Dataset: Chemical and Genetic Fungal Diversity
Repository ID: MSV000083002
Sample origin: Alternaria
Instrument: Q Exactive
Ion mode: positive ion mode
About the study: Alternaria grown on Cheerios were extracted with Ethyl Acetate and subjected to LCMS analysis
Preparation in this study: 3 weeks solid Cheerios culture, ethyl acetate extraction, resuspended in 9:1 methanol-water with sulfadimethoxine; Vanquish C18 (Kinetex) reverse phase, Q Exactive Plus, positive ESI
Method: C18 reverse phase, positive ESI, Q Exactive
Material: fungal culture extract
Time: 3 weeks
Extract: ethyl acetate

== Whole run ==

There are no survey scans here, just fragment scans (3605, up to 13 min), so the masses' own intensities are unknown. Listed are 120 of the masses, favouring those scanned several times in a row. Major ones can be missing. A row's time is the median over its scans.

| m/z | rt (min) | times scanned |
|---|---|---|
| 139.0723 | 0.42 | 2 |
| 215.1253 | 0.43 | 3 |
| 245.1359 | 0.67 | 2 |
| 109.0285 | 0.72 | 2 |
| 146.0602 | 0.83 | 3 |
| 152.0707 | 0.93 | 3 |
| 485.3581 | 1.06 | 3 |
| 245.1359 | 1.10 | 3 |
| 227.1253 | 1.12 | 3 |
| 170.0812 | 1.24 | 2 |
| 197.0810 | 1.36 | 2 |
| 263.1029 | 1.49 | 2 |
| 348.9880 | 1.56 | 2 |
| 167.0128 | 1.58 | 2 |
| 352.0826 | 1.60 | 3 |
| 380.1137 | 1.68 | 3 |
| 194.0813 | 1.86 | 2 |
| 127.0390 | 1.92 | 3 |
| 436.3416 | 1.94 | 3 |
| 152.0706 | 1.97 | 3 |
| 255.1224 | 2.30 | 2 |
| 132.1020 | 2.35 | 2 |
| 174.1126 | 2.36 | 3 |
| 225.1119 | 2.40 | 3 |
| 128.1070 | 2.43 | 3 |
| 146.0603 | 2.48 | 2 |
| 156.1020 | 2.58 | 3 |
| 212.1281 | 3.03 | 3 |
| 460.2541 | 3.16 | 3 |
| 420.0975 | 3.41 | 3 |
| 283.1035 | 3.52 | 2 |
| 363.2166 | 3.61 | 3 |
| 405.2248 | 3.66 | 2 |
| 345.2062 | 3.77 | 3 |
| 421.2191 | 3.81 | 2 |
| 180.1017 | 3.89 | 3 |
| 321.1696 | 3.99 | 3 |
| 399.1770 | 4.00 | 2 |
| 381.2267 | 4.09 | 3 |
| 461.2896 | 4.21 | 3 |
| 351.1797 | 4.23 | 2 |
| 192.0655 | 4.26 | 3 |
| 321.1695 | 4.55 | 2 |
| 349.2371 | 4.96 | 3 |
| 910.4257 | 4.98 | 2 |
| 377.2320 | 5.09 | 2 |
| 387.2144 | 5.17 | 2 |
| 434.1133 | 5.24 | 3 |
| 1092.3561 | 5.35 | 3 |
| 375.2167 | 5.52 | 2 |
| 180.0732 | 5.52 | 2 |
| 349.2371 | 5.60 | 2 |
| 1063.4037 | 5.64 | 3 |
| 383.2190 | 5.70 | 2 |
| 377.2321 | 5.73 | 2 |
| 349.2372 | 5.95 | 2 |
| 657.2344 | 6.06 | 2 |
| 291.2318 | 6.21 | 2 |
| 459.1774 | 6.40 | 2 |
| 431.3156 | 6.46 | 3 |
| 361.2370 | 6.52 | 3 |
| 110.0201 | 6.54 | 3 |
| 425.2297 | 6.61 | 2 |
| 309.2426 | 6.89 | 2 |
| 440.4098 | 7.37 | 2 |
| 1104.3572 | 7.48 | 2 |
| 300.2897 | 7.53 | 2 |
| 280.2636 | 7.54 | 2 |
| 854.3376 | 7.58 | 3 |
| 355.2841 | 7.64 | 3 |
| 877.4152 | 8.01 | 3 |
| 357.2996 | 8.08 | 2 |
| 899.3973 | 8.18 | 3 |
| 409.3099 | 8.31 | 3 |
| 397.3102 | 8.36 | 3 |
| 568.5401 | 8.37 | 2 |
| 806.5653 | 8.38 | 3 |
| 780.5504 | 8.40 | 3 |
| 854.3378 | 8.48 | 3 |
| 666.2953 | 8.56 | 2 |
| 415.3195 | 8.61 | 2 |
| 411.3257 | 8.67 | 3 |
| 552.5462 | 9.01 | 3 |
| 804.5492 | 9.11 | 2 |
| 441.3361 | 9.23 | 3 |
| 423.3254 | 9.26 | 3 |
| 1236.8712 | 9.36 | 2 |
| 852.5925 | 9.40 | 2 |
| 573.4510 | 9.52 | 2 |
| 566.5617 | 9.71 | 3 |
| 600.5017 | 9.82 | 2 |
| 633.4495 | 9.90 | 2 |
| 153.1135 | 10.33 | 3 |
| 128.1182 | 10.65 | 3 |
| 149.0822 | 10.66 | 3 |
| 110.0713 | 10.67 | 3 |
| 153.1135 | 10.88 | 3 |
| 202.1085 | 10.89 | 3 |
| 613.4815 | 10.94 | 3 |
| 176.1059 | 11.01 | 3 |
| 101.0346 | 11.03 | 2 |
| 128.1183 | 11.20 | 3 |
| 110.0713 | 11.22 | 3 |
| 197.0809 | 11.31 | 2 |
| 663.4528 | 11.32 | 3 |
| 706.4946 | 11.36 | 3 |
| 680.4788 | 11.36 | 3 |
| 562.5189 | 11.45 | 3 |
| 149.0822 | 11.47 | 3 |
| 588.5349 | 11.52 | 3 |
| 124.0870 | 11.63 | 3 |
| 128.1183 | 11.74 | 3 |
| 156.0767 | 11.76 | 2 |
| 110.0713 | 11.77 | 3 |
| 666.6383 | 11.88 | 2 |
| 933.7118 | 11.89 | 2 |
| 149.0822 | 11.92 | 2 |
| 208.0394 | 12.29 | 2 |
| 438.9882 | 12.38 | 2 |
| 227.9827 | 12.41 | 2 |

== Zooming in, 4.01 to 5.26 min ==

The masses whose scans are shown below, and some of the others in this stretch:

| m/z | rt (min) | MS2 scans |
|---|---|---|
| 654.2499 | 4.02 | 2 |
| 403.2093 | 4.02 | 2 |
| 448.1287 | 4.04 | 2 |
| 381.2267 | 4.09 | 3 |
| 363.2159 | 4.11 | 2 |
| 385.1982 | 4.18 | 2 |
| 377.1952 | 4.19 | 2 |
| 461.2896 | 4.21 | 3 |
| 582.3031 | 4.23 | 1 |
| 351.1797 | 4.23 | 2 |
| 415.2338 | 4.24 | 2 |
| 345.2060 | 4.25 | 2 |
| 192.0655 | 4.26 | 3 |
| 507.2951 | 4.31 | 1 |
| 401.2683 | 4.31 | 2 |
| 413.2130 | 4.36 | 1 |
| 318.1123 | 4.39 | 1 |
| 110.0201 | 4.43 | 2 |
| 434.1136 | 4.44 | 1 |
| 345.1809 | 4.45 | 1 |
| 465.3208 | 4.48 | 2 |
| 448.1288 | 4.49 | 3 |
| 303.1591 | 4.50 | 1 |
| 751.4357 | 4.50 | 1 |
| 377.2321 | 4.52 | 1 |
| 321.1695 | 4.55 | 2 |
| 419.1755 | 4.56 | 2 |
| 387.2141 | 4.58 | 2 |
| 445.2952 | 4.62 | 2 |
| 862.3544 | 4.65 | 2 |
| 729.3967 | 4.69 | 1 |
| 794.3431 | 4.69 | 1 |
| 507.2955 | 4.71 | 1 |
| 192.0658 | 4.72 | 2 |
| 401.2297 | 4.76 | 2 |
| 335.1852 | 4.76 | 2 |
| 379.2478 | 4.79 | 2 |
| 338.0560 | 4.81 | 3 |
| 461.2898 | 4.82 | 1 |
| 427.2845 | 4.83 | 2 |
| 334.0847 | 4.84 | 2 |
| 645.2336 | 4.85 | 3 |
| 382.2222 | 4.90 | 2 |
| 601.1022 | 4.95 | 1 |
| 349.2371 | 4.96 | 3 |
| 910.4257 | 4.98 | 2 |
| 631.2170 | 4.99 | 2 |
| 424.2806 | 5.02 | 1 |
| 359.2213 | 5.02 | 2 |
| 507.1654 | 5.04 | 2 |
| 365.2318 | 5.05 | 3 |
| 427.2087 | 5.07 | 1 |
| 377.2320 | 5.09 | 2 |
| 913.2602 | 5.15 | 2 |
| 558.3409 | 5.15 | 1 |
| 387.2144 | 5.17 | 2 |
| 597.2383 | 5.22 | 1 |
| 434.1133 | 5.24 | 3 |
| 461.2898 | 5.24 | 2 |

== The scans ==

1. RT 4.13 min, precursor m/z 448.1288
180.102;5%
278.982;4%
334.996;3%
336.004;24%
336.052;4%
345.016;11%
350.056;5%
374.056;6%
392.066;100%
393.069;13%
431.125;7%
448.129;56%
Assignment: Likely metal adduct ion. Confidence 0.50.

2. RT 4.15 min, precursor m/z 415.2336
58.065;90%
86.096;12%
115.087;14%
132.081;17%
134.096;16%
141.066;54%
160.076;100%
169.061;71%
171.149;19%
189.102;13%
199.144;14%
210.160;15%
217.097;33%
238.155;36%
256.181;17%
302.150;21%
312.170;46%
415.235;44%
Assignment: [M+H]+ of C22H30N4O4; a weak lead is Tentoxin, CC(C)CC1NC(=O)C(C)N(C)C(=O)CNC(=O)C(=Cc2ccccc2)N(C)C1=O or something close to it. Confidence 0.67. Class: Carboxylic acids and derivatives.
Peaks: 58.065 C3H8N+; 86.096 C5H12N+; 115.087 C5H11N2O+; 132.081 C9H10N+; 134.096 C9H12N+; 141.066 C6H9N2O2+; 160.076 C10H10NO+; 169.061 C7H9N2O3+; 171.149 C9H19N2O+; 189.102 C11H13N2O+; 199.144 C10H19N2O2+; 210.160 C11H20N3O+; 217.097 C12H13N2O2+; 238.155 C12H20N3O2+; 256.181 C16H22N3+; 302.150 C16H20N3O3+; 312.170 C18H22N3O2+; 415.235 precursor

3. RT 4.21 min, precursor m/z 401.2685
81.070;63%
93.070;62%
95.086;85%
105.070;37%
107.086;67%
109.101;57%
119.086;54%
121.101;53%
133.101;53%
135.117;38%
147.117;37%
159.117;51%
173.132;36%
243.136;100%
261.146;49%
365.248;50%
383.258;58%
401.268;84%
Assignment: Ion formula C25H37O4+; adduct and structure open. Confidence 1.00.
Peaks: 81.070 C6H9+; 93.070 C7H9+; 95.086 C7H11+; 105.070 C8H9+; 107.086 C8H11+; 109.101 C8H13+; 119.086 C9H11+; 133.101 C10H13+; 135.117 C10H15+; 147.117 C11H15+; 159.117 C12H15+; 173.132 C13H17+; 365.248 C25H33O2+ loss of 2 H2O; 383.258 C25H35O3+ loss of H2O; 401.268 precursor

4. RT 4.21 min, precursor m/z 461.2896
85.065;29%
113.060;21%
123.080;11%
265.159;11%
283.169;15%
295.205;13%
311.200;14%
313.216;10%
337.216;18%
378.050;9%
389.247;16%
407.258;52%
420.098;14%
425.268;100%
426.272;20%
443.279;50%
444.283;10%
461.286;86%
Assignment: Precursor loses H2O to 443.279, 2 H2O to 425.268, 3 H2O to 407.258. Fragments with one fitting formula: 123.080 C8H11O+, 113.060 C6H9O2+, 85.065 C5H9O+.

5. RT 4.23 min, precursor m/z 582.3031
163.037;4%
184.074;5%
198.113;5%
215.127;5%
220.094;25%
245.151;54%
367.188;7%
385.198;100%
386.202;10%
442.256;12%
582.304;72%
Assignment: Best ion formula, uncertain: C31H45NNaO8+. Another ion of the same compound would help confirm this. Confidence 0.56.
Peaks: 163.037 C7H8NaO3+; 198.113 C10H16NO3+; 215.127 C11H19O4+; 220.094 C10H15NNaO3+; 245.151 C14H22NaO2+; 367.188 C21H28NaO4+; 385.198 C21H30NaO5+; 442.256 C24H37NNaO5+; 582.304 precursor

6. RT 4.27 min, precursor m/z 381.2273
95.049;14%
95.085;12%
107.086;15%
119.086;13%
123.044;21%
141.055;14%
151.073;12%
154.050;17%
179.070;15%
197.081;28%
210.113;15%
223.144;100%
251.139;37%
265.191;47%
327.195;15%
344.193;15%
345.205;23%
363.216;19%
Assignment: Likely formula C21H32O6 ([M+H]+, ion C21H33O6+).

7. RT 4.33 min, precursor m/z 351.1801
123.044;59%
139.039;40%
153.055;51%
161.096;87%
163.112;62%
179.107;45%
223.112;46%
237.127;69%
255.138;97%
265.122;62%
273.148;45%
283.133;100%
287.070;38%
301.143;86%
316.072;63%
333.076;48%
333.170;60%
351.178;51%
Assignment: Likely formula C19H26O6 ([M+H]+, ion C19H27O6+). Confidence 0.82.
Peaks: 123.044 C7H7O2+; 139.039 C7H7O3+; 153.055 C8H9O3+; 161.096 C11H13O+; 163.112 C11H15O+; 179.107 C11H15O2+; 223.112 C16H15O+; 237.127 C17H17O+; 255.138 C17H19O2+; 265.122 C18H17O2+; 273.148 C17H21O3+ loss of C2H6O3; 283.133 C18H19O3+; 301.143 C18H21O4+; 333.170 C19H25O5+ loss of H2O; 351.178 precursor
Possible structures for C19H26O6 [M+H]+ (probability): COC(=O)C(C)=CCCC(C)=CCC1(CC(=O)O)CC(=O)CCC1=O: 0.07; C=C(CCC(=O)O)C1CCC2(C)OC3=C(CC12)C(=O)C(OC)CC3O (in silico): 0.03; other: 0.90

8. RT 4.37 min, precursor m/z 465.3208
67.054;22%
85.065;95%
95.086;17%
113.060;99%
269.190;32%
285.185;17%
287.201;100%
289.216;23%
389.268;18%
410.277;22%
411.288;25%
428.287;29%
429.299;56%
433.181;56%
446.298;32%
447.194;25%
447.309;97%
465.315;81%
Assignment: Tentative formulas, best first: C27H45O6+, score 0.90. Assuming C27H45O6+: fragment formulas: 447.309 C27H43O5+, 429.299 C27H41O4+, 389.268 C24H37O4+, 289.216 C19H29O2+, 287.201 C19H27O2+, 113.060 C6H9O2+, 95.086 C7H11+, 85.065 C5H9O+, 67.054 C5H7+. Precursor loses 2 H2O to 429.299.

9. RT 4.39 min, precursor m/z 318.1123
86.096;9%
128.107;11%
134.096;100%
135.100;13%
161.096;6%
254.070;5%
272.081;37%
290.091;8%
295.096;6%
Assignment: Fragments with one fitting formula: 134.096 C9H12N+, 128.107 C7H14NO+, 86.096 C5H12N+.

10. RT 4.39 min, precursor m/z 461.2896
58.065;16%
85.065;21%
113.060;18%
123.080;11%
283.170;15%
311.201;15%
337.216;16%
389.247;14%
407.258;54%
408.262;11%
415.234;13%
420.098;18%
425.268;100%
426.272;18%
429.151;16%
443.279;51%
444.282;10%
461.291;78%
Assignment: Likely formula C27H40O6 ([M+H]+, ion C27H41O6+). Confidence 0.77. Class: Steroids and steroid derivatives.
Peaks: 85.065 C5H9O+; 113.060 C6H9O2+; 123.080 C8H11O+; 283.170 C19H23O2+; 311.201 C21H27O2+; 389.247 C27H33O2+; 407.258 C27H35O3+ loss of 3 H2O; 425.268 C27H37O4+ loss of 2 H2O; 443.279 C27H39O5+ loss of H2O; 461.291 precursor

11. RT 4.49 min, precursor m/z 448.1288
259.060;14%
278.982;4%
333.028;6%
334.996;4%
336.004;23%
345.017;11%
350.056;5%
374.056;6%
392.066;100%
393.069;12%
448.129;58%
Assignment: Likely metal adduct ion. Confidence 0.50.

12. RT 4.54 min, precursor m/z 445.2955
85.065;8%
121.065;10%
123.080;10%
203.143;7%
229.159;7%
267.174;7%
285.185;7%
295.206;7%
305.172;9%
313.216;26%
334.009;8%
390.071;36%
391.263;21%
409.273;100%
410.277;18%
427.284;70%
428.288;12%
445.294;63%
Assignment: Likely formula C27H40O5 ([M+H]+, ion C27H41O5+). Confidence 0.89.
Peaks: 85.065 C5H9O+; 121.065 C8H9O+; 123.080 C8H11O+; 203.143 C14H19O+; 229.159 C16H21O+; 267.174 C19H23O+; 285.185 C19H25O2+; 295.206 C21H27O+; 313.216 C21H29O2+; 391.263 C27H35O2+ loss of 3 H2O; 409.273 C27H37O3+ loss of 2 H2O; 427.284 C27H39O4+ loss of H2O; 445.294 precursor

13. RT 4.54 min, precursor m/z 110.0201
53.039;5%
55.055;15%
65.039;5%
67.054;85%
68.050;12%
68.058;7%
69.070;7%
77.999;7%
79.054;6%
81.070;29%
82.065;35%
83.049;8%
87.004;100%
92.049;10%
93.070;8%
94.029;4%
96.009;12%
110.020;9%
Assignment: Fragments with one fitting formula: 65.039 C5H5+.

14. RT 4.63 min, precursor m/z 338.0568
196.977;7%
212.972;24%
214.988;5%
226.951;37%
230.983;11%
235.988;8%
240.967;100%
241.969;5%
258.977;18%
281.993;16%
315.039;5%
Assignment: Likely inorganic or metal-containing ion. Confidence 0.80.

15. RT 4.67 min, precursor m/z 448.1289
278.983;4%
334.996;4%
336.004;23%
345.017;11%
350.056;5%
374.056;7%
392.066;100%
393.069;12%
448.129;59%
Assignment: Likely metal adduct ion. Confidence 0.50.

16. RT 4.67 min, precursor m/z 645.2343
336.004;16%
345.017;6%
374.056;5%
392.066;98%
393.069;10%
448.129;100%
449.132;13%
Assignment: Best ion formula, uncertain: C33H39O13+. The selected precursor is its M+2 isotope peak.

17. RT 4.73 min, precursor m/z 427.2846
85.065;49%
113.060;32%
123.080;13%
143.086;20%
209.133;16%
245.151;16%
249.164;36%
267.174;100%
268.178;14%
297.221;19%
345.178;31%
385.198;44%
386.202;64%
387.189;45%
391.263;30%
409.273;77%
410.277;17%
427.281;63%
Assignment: Precursor loses H2O to 409.273, 2 H2O to 391.263. Fragments with one fitting formula: 143.086 C11H11+, 123.080 C8H11O+, 113.060 C6H9O2+, 85.065 C5H9O+.

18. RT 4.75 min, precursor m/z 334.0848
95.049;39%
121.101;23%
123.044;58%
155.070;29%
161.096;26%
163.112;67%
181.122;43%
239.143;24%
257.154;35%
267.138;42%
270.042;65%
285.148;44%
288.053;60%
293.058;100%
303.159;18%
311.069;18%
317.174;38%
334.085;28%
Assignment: Fragments with one fitting formula: 163.112 C11H15O+, 155.070 C8H11O3+, 123.044 C7H7O2+, 95.049 C6H7O+.

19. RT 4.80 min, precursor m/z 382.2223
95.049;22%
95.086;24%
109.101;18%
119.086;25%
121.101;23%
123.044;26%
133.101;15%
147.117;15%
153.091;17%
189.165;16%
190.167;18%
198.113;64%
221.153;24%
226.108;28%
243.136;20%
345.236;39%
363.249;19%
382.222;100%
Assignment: Best ion formula, uncertain: C20H32NO6+. Confidence 0.74.
Peaks: 95.049 C6H7O+; 95.086 C7H11+; 109.101 C8H13+; 119.086 C9H11+; 123.044 C7H7O2+; 133.101 C10H13+; 147.117 C11H15+; 153.091 C9H13O2+; 198.113 C10H16NO3+; 221.153 C14H21O2+; 226.108 C11H16NO4+; 382.222 precursor

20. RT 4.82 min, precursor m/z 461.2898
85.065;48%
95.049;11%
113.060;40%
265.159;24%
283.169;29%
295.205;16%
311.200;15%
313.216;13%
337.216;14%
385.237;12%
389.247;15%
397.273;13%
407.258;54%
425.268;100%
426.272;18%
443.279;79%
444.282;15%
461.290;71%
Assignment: Likely formula C27H40O6 ([M+H]+, ion C27H41O6+). Confidence 0.76.
Peaks: 85.065 C5H9O+; 95.049 C6H7O+; 113.060 C6H9O2+; 283.169 C19H23O2+; 295.205 C21H27O+; 311.200 C21H27O2+; 313.216 C21H29O2+; 385.237 C24H33O4+ loss of C3H8O2; 389.247 C27H33O2+; 397.273 C26H37O3+ loss of CH2O2 + H2O; 407.258 C27H35O3+ loss of 3 H2O; 425.268 C27H37O4+ loss of 2 H2O; 443.279 C27H39O5+ loss of H2O; 461.290 precursor

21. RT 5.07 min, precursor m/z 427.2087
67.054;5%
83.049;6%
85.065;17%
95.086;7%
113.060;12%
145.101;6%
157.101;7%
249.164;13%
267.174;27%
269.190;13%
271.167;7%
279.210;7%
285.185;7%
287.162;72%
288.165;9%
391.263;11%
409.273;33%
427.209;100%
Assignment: Likely formula C23H32O6 ([M+Na]+, ion C23H32NaO6+). Confidence 0.92.
Peaks: 67.054 C5H7+; 83.049 C5H7O+; 85.065 C5H9O+; 95.086 C7H11+; 113.060 C6H9O2+; 145.101 C11H13+; 157.101 C12H13+; 249.164 C19H21+; 267.174 C19H23O+; 269.190 C19H25O+; 271.167 C16H24NaO2+; 279.210 C21H27+; 285.185 C19H25O2+; 287.162 C16H24NaO3+; 427.209 precursor

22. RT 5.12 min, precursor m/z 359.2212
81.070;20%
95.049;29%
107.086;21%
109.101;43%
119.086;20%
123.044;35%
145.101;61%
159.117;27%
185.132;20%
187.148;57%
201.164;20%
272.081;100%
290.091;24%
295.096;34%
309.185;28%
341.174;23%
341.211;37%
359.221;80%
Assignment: Ion formula C22H31O4+; adduct and structure open. Confidence 1.00.
Peaks: 81.070 C6H9+; 95.049 C6H7O+; 107.086 C8H11+; 109.101 C8H13+; 119.086 C9H11+; 123.044 C7H7O2+; 145.101 C11H13+; 159.117 C12H15+; 185.132 C14H17+; 187.148 C14H19+; 201.164 C15H21+; 309.185 C21H25O2+; 341.211 C22H29O3+ loss of H2O; 359.221 precursor

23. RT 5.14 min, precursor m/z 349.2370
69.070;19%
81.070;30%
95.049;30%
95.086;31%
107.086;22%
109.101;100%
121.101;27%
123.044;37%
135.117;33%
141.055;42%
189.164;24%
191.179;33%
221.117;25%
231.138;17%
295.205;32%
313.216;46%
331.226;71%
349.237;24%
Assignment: Ion formula C21H33O4+; adduct and structure open. Confidence 1.00.
Peaks: 69.070 C5H9+; 81.070 C6H9+; 95.049 C6H7O+; 95.086 C7H11+; 107.086 C8H11+; 109.101 C8H13+; 123.044 C7H7O2+; 135.117 C10H15+; 141.055 C7H9O3+; 189.164 C14H21+; 191.179 C14H23+; 221.117 C13H17O3+; 231.138 C15H19O2+; 295.205 C21H27O+ loss of 3 H2O; 313.216 C21H29O2+ loss of 2 H2O; 331.226 C21H31O3+ loss of H2O; 349.237 precursor

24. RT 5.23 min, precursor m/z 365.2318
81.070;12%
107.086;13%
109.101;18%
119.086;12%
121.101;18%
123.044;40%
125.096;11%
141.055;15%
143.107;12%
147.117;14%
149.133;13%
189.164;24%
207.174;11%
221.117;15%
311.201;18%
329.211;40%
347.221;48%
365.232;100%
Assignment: Ion formula C21H33O5+; adduct and structure open. Confidence 1.00.
Peaks: 81.070 C6H9+; 107.086 C8H11+; 109.101 C8H13+; 119.086 C9H11+; 123.044 C7H7O2+; 125.096 C8H13O+; 141.055 C7H9O3+; 143.107 C8H15O2+; 147.117 C11H15+; 149.133 C11H17+; 189.164 C14H21+; 207.174 C14H23O+; 221.117 C13H17O3+; 311.201 C21H27O2+ loss of 3 H2O; 329.211 C21H29O3+ loss of 2 H2O; 347.221 C21H31O4+ loss of H2O; 365.232 precursor

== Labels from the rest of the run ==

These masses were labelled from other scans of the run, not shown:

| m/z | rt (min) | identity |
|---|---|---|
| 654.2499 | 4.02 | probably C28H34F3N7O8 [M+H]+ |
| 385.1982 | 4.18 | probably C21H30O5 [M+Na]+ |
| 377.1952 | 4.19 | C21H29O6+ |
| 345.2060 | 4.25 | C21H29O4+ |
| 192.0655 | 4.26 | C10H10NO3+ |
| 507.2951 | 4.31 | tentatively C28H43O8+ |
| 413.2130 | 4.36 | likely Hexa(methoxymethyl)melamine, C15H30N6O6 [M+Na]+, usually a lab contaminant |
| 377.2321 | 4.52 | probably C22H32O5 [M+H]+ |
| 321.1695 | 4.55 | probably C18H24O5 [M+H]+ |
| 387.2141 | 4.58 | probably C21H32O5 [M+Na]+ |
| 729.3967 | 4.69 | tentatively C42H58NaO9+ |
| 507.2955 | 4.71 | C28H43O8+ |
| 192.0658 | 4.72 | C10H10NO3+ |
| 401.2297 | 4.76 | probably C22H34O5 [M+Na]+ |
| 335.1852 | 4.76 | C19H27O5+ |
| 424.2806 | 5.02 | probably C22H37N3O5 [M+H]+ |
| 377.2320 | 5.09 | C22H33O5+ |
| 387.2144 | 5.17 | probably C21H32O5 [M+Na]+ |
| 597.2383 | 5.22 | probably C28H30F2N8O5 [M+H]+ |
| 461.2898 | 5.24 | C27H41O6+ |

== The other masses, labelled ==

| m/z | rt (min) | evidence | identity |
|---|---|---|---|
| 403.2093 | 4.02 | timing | probably [M+Na]+ of the molecule that gives 381.2267 (C21H32O6) |
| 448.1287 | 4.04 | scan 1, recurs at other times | probably a metal adduct ion (perhaps background, or a peak's tail) |
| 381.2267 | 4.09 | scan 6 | probably C21H32O6 [M+H]+ |
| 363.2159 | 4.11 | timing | probably [M+H-H2O]+ of the molecule that gives 381.2267 (C21H32O6) |
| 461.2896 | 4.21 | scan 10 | probably C27H40O6 [M+H]+ |
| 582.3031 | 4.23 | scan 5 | tentatively C31H45NNaO8+ |
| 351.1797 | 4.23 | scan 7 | probably C19H26O6 [M+H]+ |
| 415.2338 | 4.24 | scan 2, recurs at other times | tentatively Tentoxin or an isomer, C22H30N4O4 [M+H]+ (perhaps background, or a peak's tail) |
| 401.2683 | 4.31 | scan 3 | C25H37O4+ |
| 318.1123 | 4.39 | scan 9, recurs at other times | no label (perhaps background, or a peak's tail) |
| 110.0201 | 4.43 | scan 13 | no label |
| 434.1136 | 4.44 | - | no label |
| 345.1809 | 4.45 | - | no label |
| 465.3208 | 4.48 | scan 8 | no label |
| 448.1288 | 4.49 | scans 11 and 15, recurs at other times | probably a metal adduct ion (perhaps background, or a peak's tail) |
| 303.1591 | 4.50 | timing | probably [M+H-H2O]+ of the molecule that gives 321.1695 (C18H24O5) |
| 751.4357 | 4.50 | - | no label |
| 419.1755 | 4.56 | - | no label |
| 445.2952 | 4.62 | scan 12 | probably C27H40O5 [M+H]+ |
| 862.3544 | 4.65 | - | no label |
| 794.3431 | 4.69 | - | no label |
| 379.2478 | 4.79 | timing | probably [M+H]+ of the molecule that gives 401.2297 (C22H34O5) |
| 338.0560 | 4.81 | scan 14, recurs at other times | probably an inorganic or metal-containing ion (perhaps background, or a peak's tail) |
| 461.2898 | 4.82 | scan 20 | probably C27H40O6 [M+H]+ |
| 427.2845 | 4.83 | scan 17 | no label |
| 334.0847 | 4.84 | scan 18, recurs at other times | no label (perhaps background, or a peak's tail) |
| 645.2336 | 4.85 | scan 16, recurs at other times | perhaps an isotope peak of C33H39O13+ (perhaps background, or a peak's tail) |
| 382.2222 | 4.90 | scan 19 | tentatively C20H32NO6+ |
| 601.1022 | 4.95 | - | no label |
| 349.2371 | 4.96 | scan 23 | C21H33O4+ |
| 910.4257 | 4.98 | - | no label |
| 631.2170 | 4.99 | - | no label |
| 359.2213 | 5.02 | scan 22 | C22H31O4+ |
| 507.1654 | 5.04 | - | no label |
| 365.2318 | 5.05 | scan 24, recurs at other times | C21H33O5+ (perhaps background, or a peak's tail) |
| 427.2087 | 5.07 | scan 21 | probably C23H32O6 [M+Na]+ |
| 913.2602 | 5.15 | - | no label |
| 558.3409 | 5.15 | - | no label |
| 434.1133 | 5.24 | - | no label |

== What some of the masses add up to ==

- At 4.09 min, 3 masses probably come from one molecule, C21H32O6: 381.2267 [M+H]+, 403.2093 [M+Na]+ and 363.2159 [M+H-H2O]+.
- At 4.55 min, 2 masses probably come from one molecule, C18H24O5: 321.1695 [M+H]+ and 303.1591 [M+H-H2O]+.
- At 4.76 min, 2 masses probably come from one molecule, C22H34O5: 401.2297 [M+Na]+ and 379.2478 [M+H]+.